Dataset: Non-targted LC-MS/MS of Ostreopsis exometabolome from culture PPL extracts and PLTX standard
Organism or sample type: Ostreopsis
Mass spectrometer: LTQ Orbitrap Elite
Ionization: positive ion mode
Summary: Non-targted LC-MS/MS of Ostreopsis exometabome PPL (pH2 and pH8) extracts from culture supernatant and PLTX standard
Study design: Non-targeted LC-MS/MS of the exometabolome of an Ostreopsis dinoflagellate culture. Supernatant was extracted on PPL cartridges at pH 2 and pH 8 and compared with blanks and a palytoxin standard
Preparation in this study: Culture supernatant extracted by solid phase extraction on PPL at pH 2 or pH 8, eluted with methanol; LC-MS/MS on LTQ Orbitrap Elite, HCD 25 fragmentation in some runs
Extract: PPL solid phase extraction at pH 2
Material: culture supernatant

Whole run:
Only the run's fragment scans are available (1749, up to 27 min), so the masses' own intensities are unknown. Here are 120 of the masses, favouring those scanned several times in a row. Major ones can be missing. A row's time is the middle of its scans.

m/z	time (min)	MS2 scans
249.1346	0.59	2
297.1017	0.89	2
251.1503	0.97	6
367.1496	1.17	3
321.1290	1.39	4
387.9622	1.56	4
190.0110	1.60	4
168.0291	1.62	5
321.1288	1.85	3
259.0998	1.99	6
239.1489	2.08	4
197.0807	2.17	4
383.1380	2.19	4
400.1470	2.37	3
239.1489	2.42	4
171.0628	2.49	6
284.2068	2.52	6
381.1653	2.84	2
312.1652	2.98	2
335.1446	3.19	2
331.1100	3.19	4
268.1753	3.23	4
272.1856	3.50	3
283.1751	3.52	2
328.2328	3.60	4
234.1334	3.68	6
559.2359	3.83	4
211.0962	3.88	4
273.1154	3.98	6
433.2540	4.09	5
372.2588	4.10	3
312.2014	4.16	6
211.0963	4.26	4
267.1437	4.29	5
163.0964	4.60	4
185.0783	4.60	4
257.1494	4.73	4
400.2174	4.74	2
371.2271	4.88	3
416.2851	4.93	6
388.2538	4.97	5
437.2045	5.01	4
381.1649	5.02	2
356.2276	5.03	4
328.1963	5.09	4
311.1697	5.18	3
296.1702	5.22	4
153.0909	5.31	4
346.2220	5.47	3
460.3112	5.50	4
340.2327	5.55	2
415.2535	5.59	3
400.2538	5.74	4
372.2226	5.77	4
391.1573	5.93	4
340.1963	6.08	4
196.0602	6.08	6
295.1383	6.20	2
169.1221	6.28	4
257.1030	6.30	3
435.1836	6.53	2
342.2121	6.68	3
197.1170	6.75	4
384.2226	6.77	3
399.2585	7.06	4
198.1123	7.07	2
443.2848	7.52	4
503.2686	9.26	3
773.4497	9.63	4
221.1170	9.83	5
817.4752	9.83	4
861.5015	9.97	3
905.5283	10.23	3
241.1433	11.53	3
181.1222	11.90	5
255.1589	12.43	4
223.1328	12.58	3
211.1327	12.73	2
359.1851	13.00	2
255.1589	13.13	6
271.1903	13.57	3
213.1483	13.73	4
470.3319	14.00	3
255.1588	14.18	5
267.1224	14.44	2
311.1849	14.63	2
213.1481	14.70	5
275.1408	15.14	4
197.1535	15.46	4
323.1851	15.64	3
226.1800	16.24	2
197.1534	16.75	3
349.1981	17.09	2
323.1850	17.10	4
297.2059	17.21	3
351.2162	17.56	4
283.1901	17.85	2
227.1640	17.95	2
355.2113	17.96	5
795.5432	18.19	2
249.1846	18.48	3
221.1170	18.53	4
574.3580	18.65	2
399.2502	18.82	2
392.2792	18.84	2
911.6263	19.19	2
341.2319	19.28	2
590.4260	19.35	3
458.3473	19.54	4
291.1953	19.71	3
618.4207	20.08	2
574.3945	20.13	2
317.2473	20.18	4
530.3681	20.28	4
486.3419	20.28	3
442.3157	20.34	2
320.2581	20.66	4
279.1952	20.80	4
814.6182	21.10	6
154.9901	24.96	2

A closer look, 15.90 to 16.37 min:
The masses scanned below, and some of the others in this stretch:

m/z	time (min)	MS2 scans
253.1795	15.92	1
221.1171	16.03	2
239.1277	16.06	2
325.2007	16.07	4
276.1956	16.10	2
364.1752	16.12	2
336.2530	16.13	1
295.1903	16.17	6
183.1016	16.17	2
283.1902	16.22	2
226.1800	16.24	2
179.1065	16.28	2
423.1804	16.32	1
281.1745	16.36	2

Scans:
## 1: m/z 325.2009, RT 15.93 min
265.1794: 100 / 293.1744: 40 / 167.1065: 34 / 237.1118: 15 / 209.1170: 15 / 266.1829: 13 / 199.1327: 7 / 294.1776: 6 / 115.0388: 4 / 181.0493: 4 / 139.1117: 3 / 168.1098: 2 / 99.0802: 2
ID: C18H29O5+; most likely C18H28O5 as [M+H]+. No structure assigned.
Peaks: m/z 293.1744 C17H25O4+ (loss of CH4O); m/z 265.1794 C16H25O3+ (loss of C2H4O2); m/z 237.1118 C13H17O4+ (loss of C5H12O); m/z 209.1170 C12H17O3+ (loss of C6H12O2); m/z 199.1327 C11H19O3+ (loss of C7H10O2); m/z 167.1065 C10H15O2+ (loss of C8H14O3); m/z 115.0388 C5H7O3+

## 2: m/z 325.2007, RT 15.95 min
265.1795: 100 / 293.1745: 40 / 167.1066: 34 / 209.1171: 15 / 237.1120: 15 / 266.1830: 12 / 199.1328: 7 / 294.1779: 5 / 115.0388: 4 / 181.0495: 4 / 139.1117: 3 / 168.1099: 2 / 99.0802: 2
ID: C18H29O5+; most likely C18H28O5 as [M+H]+. No structure assigned.
Peaks: m/z 293.1745 C17H25O4+ (loss of CH4O); m/z 265.1795 C16H25O3+ (loss of C2H4O2); m/z 237.1120 C13H17O4+ (loss of C5H12O); m/z 209.1171 C12H17O3+ (loss of C6H12O2); m/z 199.1328 C11H19O3+ (loss of C7H10O2); m/z 167.1066 C10H15O2+ (loss of C8H14O3); m/z 115.0388 C5H7O3+

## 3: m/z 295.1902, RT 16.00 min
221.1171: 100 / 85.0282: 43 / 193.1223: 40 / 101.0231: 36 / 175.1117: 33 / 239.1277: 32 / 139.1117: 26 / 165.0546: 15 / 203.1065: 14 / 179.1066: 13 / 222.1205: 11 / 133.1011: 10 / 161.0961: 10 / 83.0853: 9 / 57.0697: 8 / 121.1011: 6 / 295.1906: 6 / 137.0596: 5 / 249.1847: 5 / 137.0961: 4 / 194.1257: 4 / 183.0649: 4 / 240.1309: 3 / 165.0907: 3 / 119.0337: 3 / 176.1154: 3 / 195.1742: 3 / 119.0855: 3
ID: C17H27O4+; most likely C17H26O4 as [M+H]+. No structure assigned.
Peaks: m/z 295.1906 precursor; m/z 249.1847 C16H25O2+ (loss of CH2O2); m/z 239.1277 C13H19O4+ (loss of C4H8); m/z 221.1171 C13H17O3+ (loss of C4H10O); m/z 193.1223 C12H17O2+ (loss of C5H10O2); m/z 179.1066 C11H15O2+ (loss of C6H12O2); m/z 175.1117 C12H15O+ (loss of C5H12O3); m/z 165.0546 C9H9O3+ (loss of C8H18O); m/z 161.0961 C11H13O+ (loss of C6H14O3); m/z 139.1117 C9H15O+ (loss of C8H12O3); m/z 137.0596 C8H9O2+ (loss of C9H18O2); m/z 133.1011 C10H13+ (loss of C7H14O4); m/z 121.1011 C9H13+ (loss of C8H14O4); m/z 101.0231 C4H5O3+ (loss of C13H22O); m/z 85.0282 C4H5O2+; m/z 83.0853 C6H11+; m/z 57.0697 C4H9+

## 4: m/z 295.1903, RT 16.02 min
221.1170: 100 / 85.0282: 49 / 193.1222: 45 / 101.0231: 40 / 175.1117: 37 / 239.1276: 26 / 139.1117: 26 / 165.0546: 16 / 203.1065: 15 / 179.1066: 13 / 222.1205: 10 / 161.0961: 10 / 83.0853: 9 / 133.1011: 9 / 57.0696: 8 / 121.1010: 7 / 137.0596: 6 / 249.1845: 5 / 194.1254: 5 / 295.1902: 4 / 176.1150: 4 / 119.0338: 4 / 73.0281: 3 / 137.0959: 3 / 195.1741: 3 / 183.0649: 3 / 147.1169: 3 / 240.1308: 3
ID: C17H27O4+; most likely C17H26O4 as [M+H]+. No structure assigned.
Peaks: m/z 295.1902 precursor; m/z 249.1845 C16H25O2+ (loss of CH2O2); m/z 239.1276 C13H19O4+ (loss of C4H8); m/z 221.1170 C13H17O3+ (loss of C4H10O); m/z 193.1222 C12H17O2+ (loss of C5H10O2); m/z 179.1066 C11H15O2+ (loss of C6H12O2); m/z 175.1117 C12H15O+ (loss of C5H12O3); m/z 165.0546 C9H9O3+ (loss of C8H18O); m/z 161.0961 C11H13O+ (loss of C6H14O3); m/z 139.1117 C9H15O+ (loss of C8H12O3); m/z 137.0596 C8H9O2+ (loss of C9H18O2); m/z 133.1011 C10H13+ (loss of C7H14O4); m/z 121.1010 C9H13+ (loss of C8H14O4); m/z 101.0231 C4H5O3+ (loss of C13H22O); m/z 85.0282 C4H5O2+; m/z 83.0853 C6H11+; m/z 57.0696 C4H9+

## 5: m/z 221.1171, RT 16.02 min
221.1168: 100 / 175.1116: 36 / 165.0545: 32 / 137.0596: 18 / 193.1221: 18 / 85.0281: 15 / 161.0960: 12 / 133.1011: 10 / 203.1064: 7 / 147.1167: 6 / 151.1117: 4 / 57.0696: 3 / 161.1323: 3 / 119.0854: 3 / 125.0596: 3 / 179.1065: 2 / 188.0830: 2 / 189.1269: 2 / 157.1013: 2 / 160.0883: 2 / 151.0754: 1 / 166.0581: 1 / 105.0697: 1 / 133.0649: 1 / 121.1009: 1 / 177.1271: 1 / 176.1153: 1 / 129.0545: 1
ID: The ion is C13H17O3+.
Peaks: m/z 221.1168 precursor; m/z 203.1064 C13H15O2+ (loss of H2O); m/z 193.1221 C12H17O2+ (loss of CO); m/z 179.1065 C11H15O2+ (loss of C2H2O); m/z 175.1116 C12H15O+ (loss of CH2O2); m/z 165.0545 C9H9O3+ (loss of C4H8); m/z 161.0960 C11H13O+ (loss of C2H4O2); m/z 157.1013 C12H13+ (loss of CH2O2 + H2O); m/z 151.1117 C10H15O+ (loss of C3H2O2); m/z 151.0754 C9H11O2+ (loss of C4H6O); m/z 147.1167 C11H15+ (loss of C2H2O3); m/z 137.0596 C8H9O2+ (loss of C5H8O); m/z 133.1011 C10H13+ (loss of C3H4O3); m/z 125.0596 C7H9O2+ (loss of C6H8O); m/z 119.0854 C9H11+ (loss of C4H6O3); m/z 85.0281 C4H5O2+ (loss of C9H12O); m/z 57.0696 C4H9+ (loss of C9H8O3)

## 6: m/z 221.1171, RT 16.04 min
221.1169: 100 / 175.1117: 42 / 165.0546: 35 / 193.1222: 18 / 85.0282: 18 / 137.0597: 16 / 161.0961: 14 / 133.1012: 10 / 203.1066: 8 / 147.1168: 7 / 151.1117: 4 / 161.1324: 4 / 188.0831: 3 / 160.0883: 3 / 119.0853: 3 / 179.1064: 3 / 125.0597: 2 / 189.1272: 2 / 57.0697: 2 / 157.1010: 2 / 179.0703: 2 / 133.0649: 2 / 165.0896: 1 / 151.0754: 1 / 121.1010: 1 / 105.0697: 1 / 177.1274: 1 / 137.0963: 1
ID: The ion is C13H17O3+.
Peaks: m/z 221.1169 precursor; m/z 203.1066 C13H15O2+ (loss of H2O); m/z 193.1222 C12H17O2+ (loss of CO); m/z 179.1064 C11H15O2+ (loss of C2H2O); m/z 175.1117 C12H15O+ (loss of CH2O2); m/z 165.0546 C9H9O3+ (loss of C4H8); m/z 161.0961 C11H13O+ (loss of C2H4O2); m/z 157.1010 C12H13+ (loss of CH2O2 + H2O); m/z 151.1117 C10H15O+ (loss of C3H2O2); m/z 147.1168 C11H15+ (loss of C2H2O3); m/z 137.0597 C8H9O2+ (loss of C5H8O); m/z 133.1012 C10H13+ (loss of C3H4O3); m/z 125.0597 C7H9O2+ (loss of C6H8O); m/z 119.0853 C9H11+ (loss of C4H6O3); m/z 85.0282 C4H5O2+ (loss of C9H12O); m/z 57.0697 C4H9+ (loss of C9H8O3)

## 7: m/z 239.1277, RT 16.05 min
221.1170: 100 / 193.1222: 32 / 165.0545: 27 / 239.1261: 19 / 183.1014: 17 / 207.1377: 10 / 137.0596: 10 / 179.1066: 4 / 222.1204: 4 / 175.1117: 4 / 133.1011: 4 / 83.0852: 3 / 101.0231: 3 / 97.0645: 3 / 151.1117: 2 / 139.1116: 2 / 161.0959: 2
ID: The ion is C13H19O4+.
Peaks: m/z 239.1261 precursor; m/z 221.1170 C13H17O3+ (loss of H2O); m/z 193.1222 C12H17O2+ (loss of CH2O2); m/z 183.1014 C10H15O3+ (loss of C3H4O); m/z 179.1066 C11H15O2+ (loss of C2H4O2); m/z 165.0545 C9H9O3+ (loss of C4H10O); m/z 137.0596 C8H9O2+ (loss of C5H10O2)

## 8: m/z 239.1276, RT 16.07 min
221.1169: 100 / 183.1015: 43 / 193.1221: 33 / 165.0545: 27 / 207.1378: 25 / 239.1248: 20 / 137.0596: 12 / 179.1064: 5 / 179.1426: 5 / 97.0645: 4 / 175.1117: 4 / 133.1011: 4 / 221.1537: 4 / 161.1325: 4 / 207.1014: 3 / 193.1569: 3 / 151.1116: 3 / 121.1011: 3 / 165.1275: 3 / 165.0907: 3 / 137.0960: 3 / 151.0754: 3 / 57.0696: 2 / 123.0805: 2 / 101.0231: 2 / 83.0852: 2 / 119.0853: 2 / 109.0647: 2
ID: The ion is C13H19O4+.
Peaks: m/z 239.1248 precursor; m/z 221.1169 C13H17O3+ (loss of H2O); m/z 193.1221 C12H17O2+ (loss of CH2O2); m/z 183.1015 C10H15O3+ (loss of C3H4O); m/z 179.1064 C11H15O2+ (loss of C2H4O2); m/z 175.1117 C12H15O+ (loss of CH2O2 + H2O); m/z 165.0545 C9H9O3+ (loss of C4H10O); m/z 137.0596 C8H9O2+ (loss of C5H10O2); m/z 133.1011 C10H13+ (loss of C3H6O4); m/z 97.0645 C6H9O+ (loss of C7H10O3)

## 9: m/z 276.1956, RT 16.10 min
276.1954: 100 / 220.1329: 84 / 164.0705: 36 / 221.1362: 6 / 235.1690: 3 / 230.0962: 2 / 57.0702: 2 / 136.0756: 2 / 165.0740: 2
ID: The ion is C17H26NO2+.
Peaks: m/z 276.1954 precursor; m/z 220.1329 C13H18NO2+ (loss of C4H8); m/z 164.0705 C9H10NO2+ (loss of C8H16)

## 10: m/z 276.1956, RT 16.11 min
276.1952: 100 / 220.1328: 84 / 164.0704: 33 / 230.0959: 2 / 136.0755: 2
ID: The ion is C17H26NO2+.
Peaks: m/z 276.1952 precursor; m/z 220.1328 C13H18NO2+ (loss of C4H8); m/z 164.0704 C9H10NO2+ (loss of C8H16)

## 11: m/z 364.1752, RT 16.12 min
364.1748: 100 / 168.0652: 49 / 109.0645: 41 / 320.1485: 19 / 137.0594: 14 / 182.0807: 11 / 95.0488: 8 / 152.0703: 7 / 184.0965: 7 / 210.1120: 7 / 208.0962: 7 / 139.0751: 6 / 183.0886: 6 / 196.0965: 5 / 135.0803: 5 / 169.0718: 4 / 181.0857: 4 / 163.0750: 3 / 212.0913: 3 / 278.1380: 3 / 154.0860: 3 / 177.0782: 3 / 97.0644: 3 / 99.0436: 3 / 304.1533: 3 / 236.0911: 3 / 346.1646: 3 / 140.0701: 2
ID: The ion is C19H26NO6+.
Peaks: m/z 364.1748 precursor; m/z 346.1646 C19H24NO5+ (loss of H2O); m/z 320.1485 C17H22NO5+ (loss of C2H4O); m/z 304.1533 C17H22NO4+ (loss of C2H4O2); m/z 278.1380 C15H20NO4+ (loss of C4H6O2); m/z 236.0911 C12H14NO4+ (loss of C7H12O2); m/z 212.0913 C10H14NO4+ (loss of C9H12O2); m/z 210.1120 C11H16NO3+ (loss of C8H10O3); m/z 208.0962 C11H14NO3+ (loss of C8H12O3); m/z 196.0965 C10H14NO3+ (loss of C9H12O3); m/z 184.0965 C9H14NO3+ (loss of C10H12O3); m/z 183.0886 C9H13NO3+•; m/z 182.0807 C9H12NO3+ (loss of C10H14O3); m/z 181.0857 C10H13O3+ (loss of C9H13NO3); m/z 168.0652 C8H10NO3+ (loss of C11H16O3); m/z 163.0750 C10H11O2+; m/z 154.0860 C8H12NO2+; m/z 152.0703 C8H10NO2+; m/z 140.0701 C7H10NO2+; m/z 139.0751 C8H11O2+; m/z 137.0594 C8H9O2+; m/z 135.0803 C9H11O+; m/z 109.0645 C7H9O+; m/z 99.0436 C5H7O2+; m/z 97.0644 C6H9O+; m/z 95.0488 C6H7O+

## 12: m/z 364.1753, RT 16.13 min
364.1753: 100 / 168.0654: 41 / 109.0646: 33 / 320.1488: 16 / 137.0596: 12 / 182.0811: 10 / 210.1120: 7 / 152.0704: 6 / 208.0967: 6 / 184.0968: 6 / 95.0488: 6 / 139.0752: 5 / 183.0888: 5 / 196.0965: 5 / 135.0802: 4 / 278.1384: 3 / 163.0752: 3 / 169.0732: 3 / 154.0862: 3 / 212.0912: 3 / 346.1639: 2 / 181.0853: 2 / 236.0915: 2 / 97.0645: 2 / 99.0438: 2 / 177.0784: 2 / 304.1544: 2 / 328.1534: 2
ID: C19H26NO6+; most likely C19H25NO6 as [M+H]+. No structure assigned.
Peaks: m/z 364.1753 precursor; m/z 346.1639 C19H24NO5+ (loss of H2O); m/z 328.1534 C19H22NO4+ (loss of 2 H2O); m/z 320.1488 C17H22NO5+ (loss of C2H4O); m/z 304.1544 C17H22NO4+ (loss of C2H4O2); m/z 278.1384 C15H20NO4+ (loss of C4H6O2); m/z 236.0915 C12H14NO4+ (loss of C7H12O2); m/z 212.0912 C10H14NO4+ (loss of C9H12O2); m/z 210.1120 C11H16NO3+ (loss of C8H10O3); m/z 208.0967 C11H14NO3+ (loss of C8H12O3); m/z 196.0965 C10H14NO3+ (loss of C9H12O3); m/z 184.0968 C9H14NO3+ (loss of C10H12O3); m/z 183.0888 C9H13NO3+•; m/z 182.0811 C9H12NO3+ (loss of C10H14O3); m/z 181.0853 C10H13O3+ (loss of C9H13NO3); m/z 168.0654 C8H10NO3+ (loss of C11H16O3); m/z 163.0752 C10H11O2+; m/z 154.0862 C8H12NO2+; m/z 152.0704 C8H10NO2+; m/z 139.0752 C8H11O2+; m/z 137.0596 C8H9O2+; m/z 135.0802 C9H11O+; m/z 109.0646 C7H9O+; m/z 99.0438 C5H7O2+; m/z 97.0645 C6H9O+; m/z 95.0488 C6H7O+

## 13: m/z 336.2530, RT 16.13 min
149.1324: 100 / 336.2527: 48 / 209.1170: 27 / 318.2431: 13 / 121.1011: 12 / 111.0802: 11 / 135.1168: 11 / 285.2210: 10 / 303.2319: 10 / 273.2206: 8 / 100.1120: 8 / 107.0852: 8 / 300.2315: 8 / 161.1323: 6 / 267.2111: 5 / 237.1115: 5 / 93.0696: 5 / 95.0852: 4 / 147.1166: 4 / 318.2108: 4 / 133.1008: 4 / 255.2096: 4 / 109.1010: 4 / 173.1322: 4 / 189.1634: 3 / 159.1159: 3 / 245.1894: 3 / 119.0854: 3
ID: The ion is C20H34NO3+.
Peaks: m/z 336.2527 precursor; m/z 318.2431 C20H32NO2+ (loss of H2O); m/z 300.2315 C20H30NO+ (loss of 2 H2O); m/z 273.2206 C19H29O+ (loss of CH5NO2); m/z 209.1170 C12H17O3+ (loss of C8H17N); m/z 161.1323 C12H17+ (loss of C8H17NO3); m/z 149.1324 C11H17+ (loss of C9H17NO3); m/z 147.1166 C11H15+ (loss of C9H19NO3); m/z 135.1168 C10H15+; m/z 121.1011 C9H13+; m/z 111.0802 C7H11O+; m/z 107.0852 C8H11+; m/z 100.1120 C6H14N+; m/z 95.0852 C7H11+; m/z 93.0696 C7H9+

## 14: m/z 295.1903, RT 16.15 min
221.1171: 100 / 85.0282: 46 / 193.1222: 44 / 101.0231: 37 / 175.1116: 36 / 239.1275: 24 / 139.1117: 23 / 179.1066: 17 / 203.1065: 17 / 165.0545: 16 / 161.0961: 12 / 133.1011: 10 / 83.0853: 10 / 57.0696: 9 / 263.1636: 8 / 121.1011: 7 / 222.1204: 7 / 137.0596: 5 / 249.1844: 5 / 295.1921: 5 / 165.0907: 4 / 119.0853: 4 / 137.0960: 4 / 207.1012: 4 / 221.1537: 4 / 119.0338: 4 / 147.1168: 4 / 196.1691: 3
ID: C17H27O4+; most likely C17H26O4 as [M+H]+. No structure assigned.
Peaks: m/z 295.1921 precursor; m/z 263.1636 C16H23O3+ (loss of CH4O); m/z 249.1844 C16H25O2+ (loss of CH2O2); m/z 239.1275 C13H19O4+ (loss of C4H8); m/z 221.1171 C13H17O3+ (loss of C4H10O); m/z 193.1222 C12H17O2+ (loss of C5H10O2); m/z 179.1066 C11H15O2+ (loss of C6H12O2); m/z 175.1116 C12H15O+ (loss of C5H12O3); m/z 165.0907 C10H13O2+ (loss of C7H14O2); m/z 165.0545 C9H9O3+ (loss of C8H18O); m/z 161.0961 C11H13O+ (loss of C6H14O3); m/z 139.1117 C9H15O+ (loss of C8H12O3); m/z 137.0596 C8H9O2+ (loss of C9H18O2); m/z 133.1011 C10H13+ (loss of C7H14O4); m/z 121.1011 C9H13+ (loss of C8H14O4); m/z 119.0853 C9H11+ (loss of C8H16O4); m/z 101.0231 C4H5O3+ (loss of C13H22O); m/z 85.0282 C4H5O2+; m/z 83.0853 C6H11+; m/z 57.0696 C4H9+

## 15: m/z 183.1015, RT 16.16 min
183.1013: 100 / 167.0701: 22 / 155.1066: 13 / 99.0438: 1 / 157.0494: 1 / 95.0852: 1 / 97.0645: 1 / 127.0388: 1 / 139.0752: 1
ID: The ion is C10H15O3+.
Peaks: m/z 183.1013 precursor; m/z 167.0701 C9H11O3+ (loss of CH4); m/z 155.1066 C9H15O2+ (loss of CO); m/z 99.0438 C5H7O2+ (loss of C5H8O); m/z 95.0852 C7H11+ (loss of C3H4O3)

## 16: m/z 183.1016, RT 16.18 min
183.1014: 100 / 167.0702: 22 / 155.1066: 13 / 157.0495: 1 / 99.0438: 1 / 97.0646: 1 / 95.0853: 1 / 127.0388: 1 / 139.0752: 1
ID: C10H15O3+; most likely C10H14O3 as [M+H]+. No structure assigned.
Peaks: m/z 183.1014 precursor; m/z 167.0702 C9H11O3+ (loss of CH4); m/z 155.1066 C9H15O2+ (loss of CO); m/z 99.0438 C5H7O2+ (loss of C5H8O); m/z 97.0646 C6H9O+ (loss of C4H6O2); m/z 95.0853 C7H11+ (loss of C3H4O3)

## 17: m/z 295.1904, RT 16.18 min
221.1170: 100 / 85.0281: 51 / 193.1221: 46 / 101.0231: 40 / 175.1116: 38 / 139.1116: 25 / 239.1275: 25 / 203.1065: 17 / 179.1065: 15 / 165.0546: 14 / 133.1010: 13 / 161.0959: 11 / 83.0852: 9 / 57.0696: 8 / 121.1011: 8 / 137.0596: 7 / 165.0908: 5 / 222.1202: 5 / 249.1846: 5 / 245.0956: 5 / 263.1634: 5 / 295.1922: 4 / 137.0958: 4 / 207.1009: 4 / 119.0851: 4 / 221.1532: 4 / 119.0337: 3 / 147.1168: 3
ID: C17H27O4+; most likely C17H26O4 as [M+H]+. No structure assigned.
Peaks: m/z 295.1922 precursor; m/z 263.1634 C16H23O3+ (loss of CH4O); m/z 249.1846 C16H25O2+ (loss of CH2O2); m/z 239.1275 C13H19O4+ (loss of C4H8); m/z 221.1170 C13H17O3+ (loss of C4H10O); m/z 207.1009 C12H15O3+ (loss of C5H12O); m/z 193.1221 C12H17O2+ (loss of C5H10O2); m/z 179.1065 C11H15O2+ (loss of C6H12O2); m/z 175.1116 C12H15O+ (loss of C5H12O3); m/z 165.0908 C10H13O2+ (loss of C7H14O2); m/z 165.0546 C9H9O3+ (loss of C8H18O); m/z 161.0959 C11H13O+ (loss of C6H14O3); m/z 139.1116 C9H15O+ (loss of C8H12O3); m/z 137.0958 C9H13O+ (loss of C8H14O3); m/z 137.0596 C8H9O2+ (loss of C9H18O2); m/z 133.1010 C10H13+ (loss of C7H14O4); m/z 121.1011 C9H13+ (loss of C8H14O4); m/z 119.0851 C9H11+ (loss of C8H16O4); m/z 101.0231 C4H5O3+ (loss of C13H22O); m/z 85.0281 C4H5O2+; m/z 83.0852 C6H11+; m/z 57.0696 C4H9+

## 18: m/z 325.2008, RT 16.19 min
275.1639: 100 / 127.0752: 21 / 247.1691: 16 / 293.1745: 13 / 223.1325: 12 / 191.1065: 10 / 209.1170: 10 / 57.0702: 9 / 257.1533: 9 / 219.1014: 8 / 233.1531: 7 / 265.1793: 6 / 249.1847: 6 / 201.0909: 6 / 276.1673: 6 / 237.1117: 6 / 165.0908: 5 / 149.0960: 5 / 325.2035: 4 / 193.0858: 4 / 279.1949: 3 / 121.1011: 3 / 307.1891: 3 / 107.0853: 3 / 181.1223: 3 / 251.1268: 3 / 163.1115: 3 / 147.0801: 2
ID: The ion is C18H29O5+.
Peaks: m/z 325.2035 precursor; m/z 293.1745 C17H25O4+ (loss of CH4O); m/z 275.1639 C17H23O3+; m/z 265.1793 C16H25O3+ (loss of C2H4O2); m/z 257.1533 C17H21O2+; m/z 249.1847 C16H25O2+ (loss of C2H4O3); m/z 247.1691 C16H23O2+ (loss of C2H6O3); m/z 237.1117 C13H17O4+ (loss of C5H12O); m/z 233.1531 C15H21O2+ (loss of C3H8O3); m/z 223.1325 C13H19O3+ (loss of C5H10O2); m/z 209.1170 C12H17O3+ (loss of C6H12O2); m/z 191.1065 C12H15O2+ (loss of C6H14O3); m/z 165.0908 C10H13O2+ (loss of C8H16O3); m/z 149.0960 C10H13O+ (loss of C8H16O4); m/z 127.0752 C7H11O2+ (loss of C11H18O3); m/z 57.0702 C4H9+

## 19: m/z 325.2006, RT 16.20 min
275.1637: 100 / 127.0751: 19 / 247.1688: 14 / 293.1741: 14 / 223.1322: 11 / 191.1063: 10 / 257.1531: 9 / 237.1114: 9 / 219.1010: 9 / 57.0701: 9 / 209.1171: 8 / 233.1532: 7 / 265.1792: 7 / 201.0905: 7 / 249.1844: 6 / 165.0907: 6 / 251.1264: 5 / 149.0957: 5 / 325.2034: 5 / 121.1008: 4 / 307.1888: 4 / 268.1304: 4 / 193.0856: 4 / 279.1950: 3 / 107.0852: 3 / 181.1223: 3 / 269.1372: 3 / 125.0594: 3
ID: The ion is C18H29O5+.
Peaks: m/z 325.2034 precursor; m/z 293.1741 C17H25O4+ (loss of CH4O); m/z 275.1637 C17H23O3+; m/z 265.1792 C16H25O3+ (loss of C2H4O2); m/z 257.1531 C17H21O2+; m/z 251.1264 C14H19O4+ (loss of C4H10O); m/z 249.1844 C16H25O2+ (loss of C2H4O3); m/z 247.1688 C16H23O2+ (loss of C2H6O3); m/z 237.1114 C13H17O4+ (loss of C5H12O); m/z 233.1532 C15H21O2+ (loss of C3H8O3); m/z 223.1322 C13H19O3+ (loss of C5H10O2); m/z 209.1171 C12H17O3+ (loss of C6H12O2); m/z 191.1063 C12H15O2+ (loss of C6H14O3); m/z 165.0907 C10H13O2+ (loss of C8H16O3); m/z 149.0957 C10H13O+ (loss of C8H16O4); m/z 127.0751 C7H11O2+ (loss of C11H18O3); m/z 57.0701 C4H9+

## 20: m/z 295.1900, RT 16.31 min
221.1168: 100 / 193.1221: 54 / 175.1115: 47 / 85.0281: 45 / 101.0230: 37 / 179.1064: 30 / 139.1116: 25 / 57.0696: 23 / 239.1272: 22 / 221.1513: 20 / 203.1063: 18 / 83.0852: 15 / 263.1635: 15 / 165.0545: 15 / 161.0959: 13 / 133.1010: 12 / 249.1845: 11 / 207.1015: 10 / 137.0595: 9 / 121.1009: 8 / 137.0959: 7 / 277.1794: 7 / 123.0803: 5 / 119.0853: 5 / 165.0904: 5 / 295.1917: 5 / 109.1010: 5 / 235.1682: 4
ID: C17H27O4+; most likely C17H26O4 as [M+H]+. No structure assigned.
Peaks: m/z 295.1917 precursor; m/z 277.1794 C17H25O3+ (loss of H2O); m/z 263.1635 C16H23O3+ (loss of CH4O); m/z 249.1845 C16H25O2+ (loss of CH2O2); m/z 239.1272 C13H19O4+ (loss of C4H8); m/z 235.1682 C15H23O2+ (loss of C2H4O2); m/z 221.1168 C13H17O3+ (loss of C4H10O); m/z 207.1015 C12H15O3+ (loss of C5H12O); m/z 193.1221 C12H17O2+ (loss of C5H10O2); m/z 179.1064 C11H15O2+ (loss of C6H12O2); m/z 175.1115 C12H15O+ (loss of C5H12O3); m/z 165.0904 C10H13O2+ (loss of C7H14O2); m/z 165.0545 C9H9O3+ (loss of C8H18O); m/z 161.0959 C11H13O+ (loss of C6H14O3); m/z 139.1116 C9H15O+ (loss of C8H12O3); m/z 137.0959 C9H13O+ (loss of C8H14O3); m/z 137.0595 C8H9O2+ (loss of C9H18O2); m/z 133.1010 C10H13+ (loss of C7H14O4); m/z 123.0803 C8H11O+ (loss of C9H16O3); m/z 121.1009 C9H13+ (loss of C8H14O4); m/z 119.0853 C9H11+ (loss of C8H16O4); m/z 109.1010 C8H13+ (loss of C9H14O4); m/z 101.0230 C4H5O3+ (loss of C13H22O); m/z 85.0281 C4H5O2+; m/z 83.0852 C6H11+; m/z 57.0696 C4H9+

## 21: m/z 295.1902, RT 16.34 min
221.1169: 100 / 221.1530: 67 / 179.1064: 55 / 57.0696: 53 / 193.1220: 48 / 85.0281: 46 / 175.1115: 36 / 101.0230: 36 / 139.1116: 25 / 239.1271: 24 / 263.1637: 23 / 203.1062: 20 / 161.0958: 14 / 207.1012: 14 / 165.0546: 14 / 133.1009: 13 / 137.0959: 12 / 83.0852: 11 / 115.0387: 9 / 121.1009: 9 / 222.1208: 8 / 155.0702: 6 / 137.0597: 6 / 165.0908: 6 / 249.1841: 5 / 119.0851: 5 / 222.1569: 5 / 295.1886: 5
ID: C17H27O4+; most likely C17H26O4 as [M+H]+. No structure assigned.
Peaks: m/z 295.1886 precursor; m/z 263.1637 C16H23O3+ (loss of CH4O); m/z 249.1841 C16H25O2+ (loss of CH2O2); m/z 239.1271 C13H19O4+ (loss of C4H8); m/z 221.1530 C14H21O2+ (loss of C3H6O2); m/z 221.1169 C13H17O3+ (loss of C4H10O); m/z 207.1012 C12H15O3+ (loss of C5H12O); m/z 193.1220 C12H17O2+ (loss of C5H10O2); m/z 179.1064 C11H15O2+ (loss of C6H12O2); m/z 175.1115 C12H15O+ (loss of C5H12O3); m/z 165.0908 C10H13O2+ (loss of C7H14O2); m/z 165.0546 C9H9O3+ (loss of C8H18O); m/z 161.0958 C11H13O+ (loss of C6H14O3); m/z 155.0702 C8H11O3+ (loss of C9H16O); m/z 139.1116 C9H15O+ (loss of C8H12O3); m/z 137.0959 C9H13O+ (loss of C8H14O3); m/z 137.0597 C8H9O2+ (loss of C9H18O2); m/z 133.1009 C10H13+ (loss of C7H14O4); m/z 121.1009 C9H13+ (loss of C8H14O4); m/z 119.0851 C9H11+ (loss of C8H16O4); m/z 115.0387 C5H7O3+ (loss of C12H20O); m/z 101.0230 C4H5O3+ (loss of C13H22O); m/z 85.0281 C4H5O2+; m/z 83.0852 C6H11+; m/z 57.0696 C4H9+
Possible structures for C17H26O4 [M+H]+ (probability): COC(=O)CC1(O)C=C(C(C)(C)C)C(=O)C(C(C)(C)C)=C1 (19%); CC(C)(C)C1=CC(O)(CCC(=O)O)C=C(C(C)(C)C)C1=O (13%); CC(C)COC(=O)C#CC1C(C)(C)C1(C(=O)O)C(C)(C)C (3%); not listed (65%)

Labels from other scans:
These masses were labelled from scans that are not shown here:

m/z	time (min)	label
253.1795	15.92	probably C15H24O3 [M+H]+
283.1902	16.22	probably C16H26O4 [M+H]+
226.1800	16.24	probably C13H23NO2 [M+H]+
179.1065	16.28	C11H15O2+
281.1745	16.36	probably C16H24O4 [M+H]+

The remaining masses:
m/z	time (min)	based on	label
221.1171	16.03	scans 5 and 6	C13H17O3+
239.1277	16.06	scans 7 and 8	C13H19O4+
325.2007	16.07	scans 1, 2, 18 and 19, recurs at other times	probably C18H28O5 [M+H]+ (perhaps background, or a peak's tail)
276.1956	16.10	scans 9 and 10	C17H26NO2+
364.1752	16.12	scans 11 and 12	probably C19H25NO6 [M+H]+
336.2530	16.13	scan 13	C20H34NO3+
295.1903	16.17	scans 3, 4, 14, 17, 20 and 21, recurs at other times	probably C17H26O4 [M+H]+ (perhaps background, or a peak's tail)
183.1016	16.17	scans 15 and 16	probably C10H14O3 [M+H]+
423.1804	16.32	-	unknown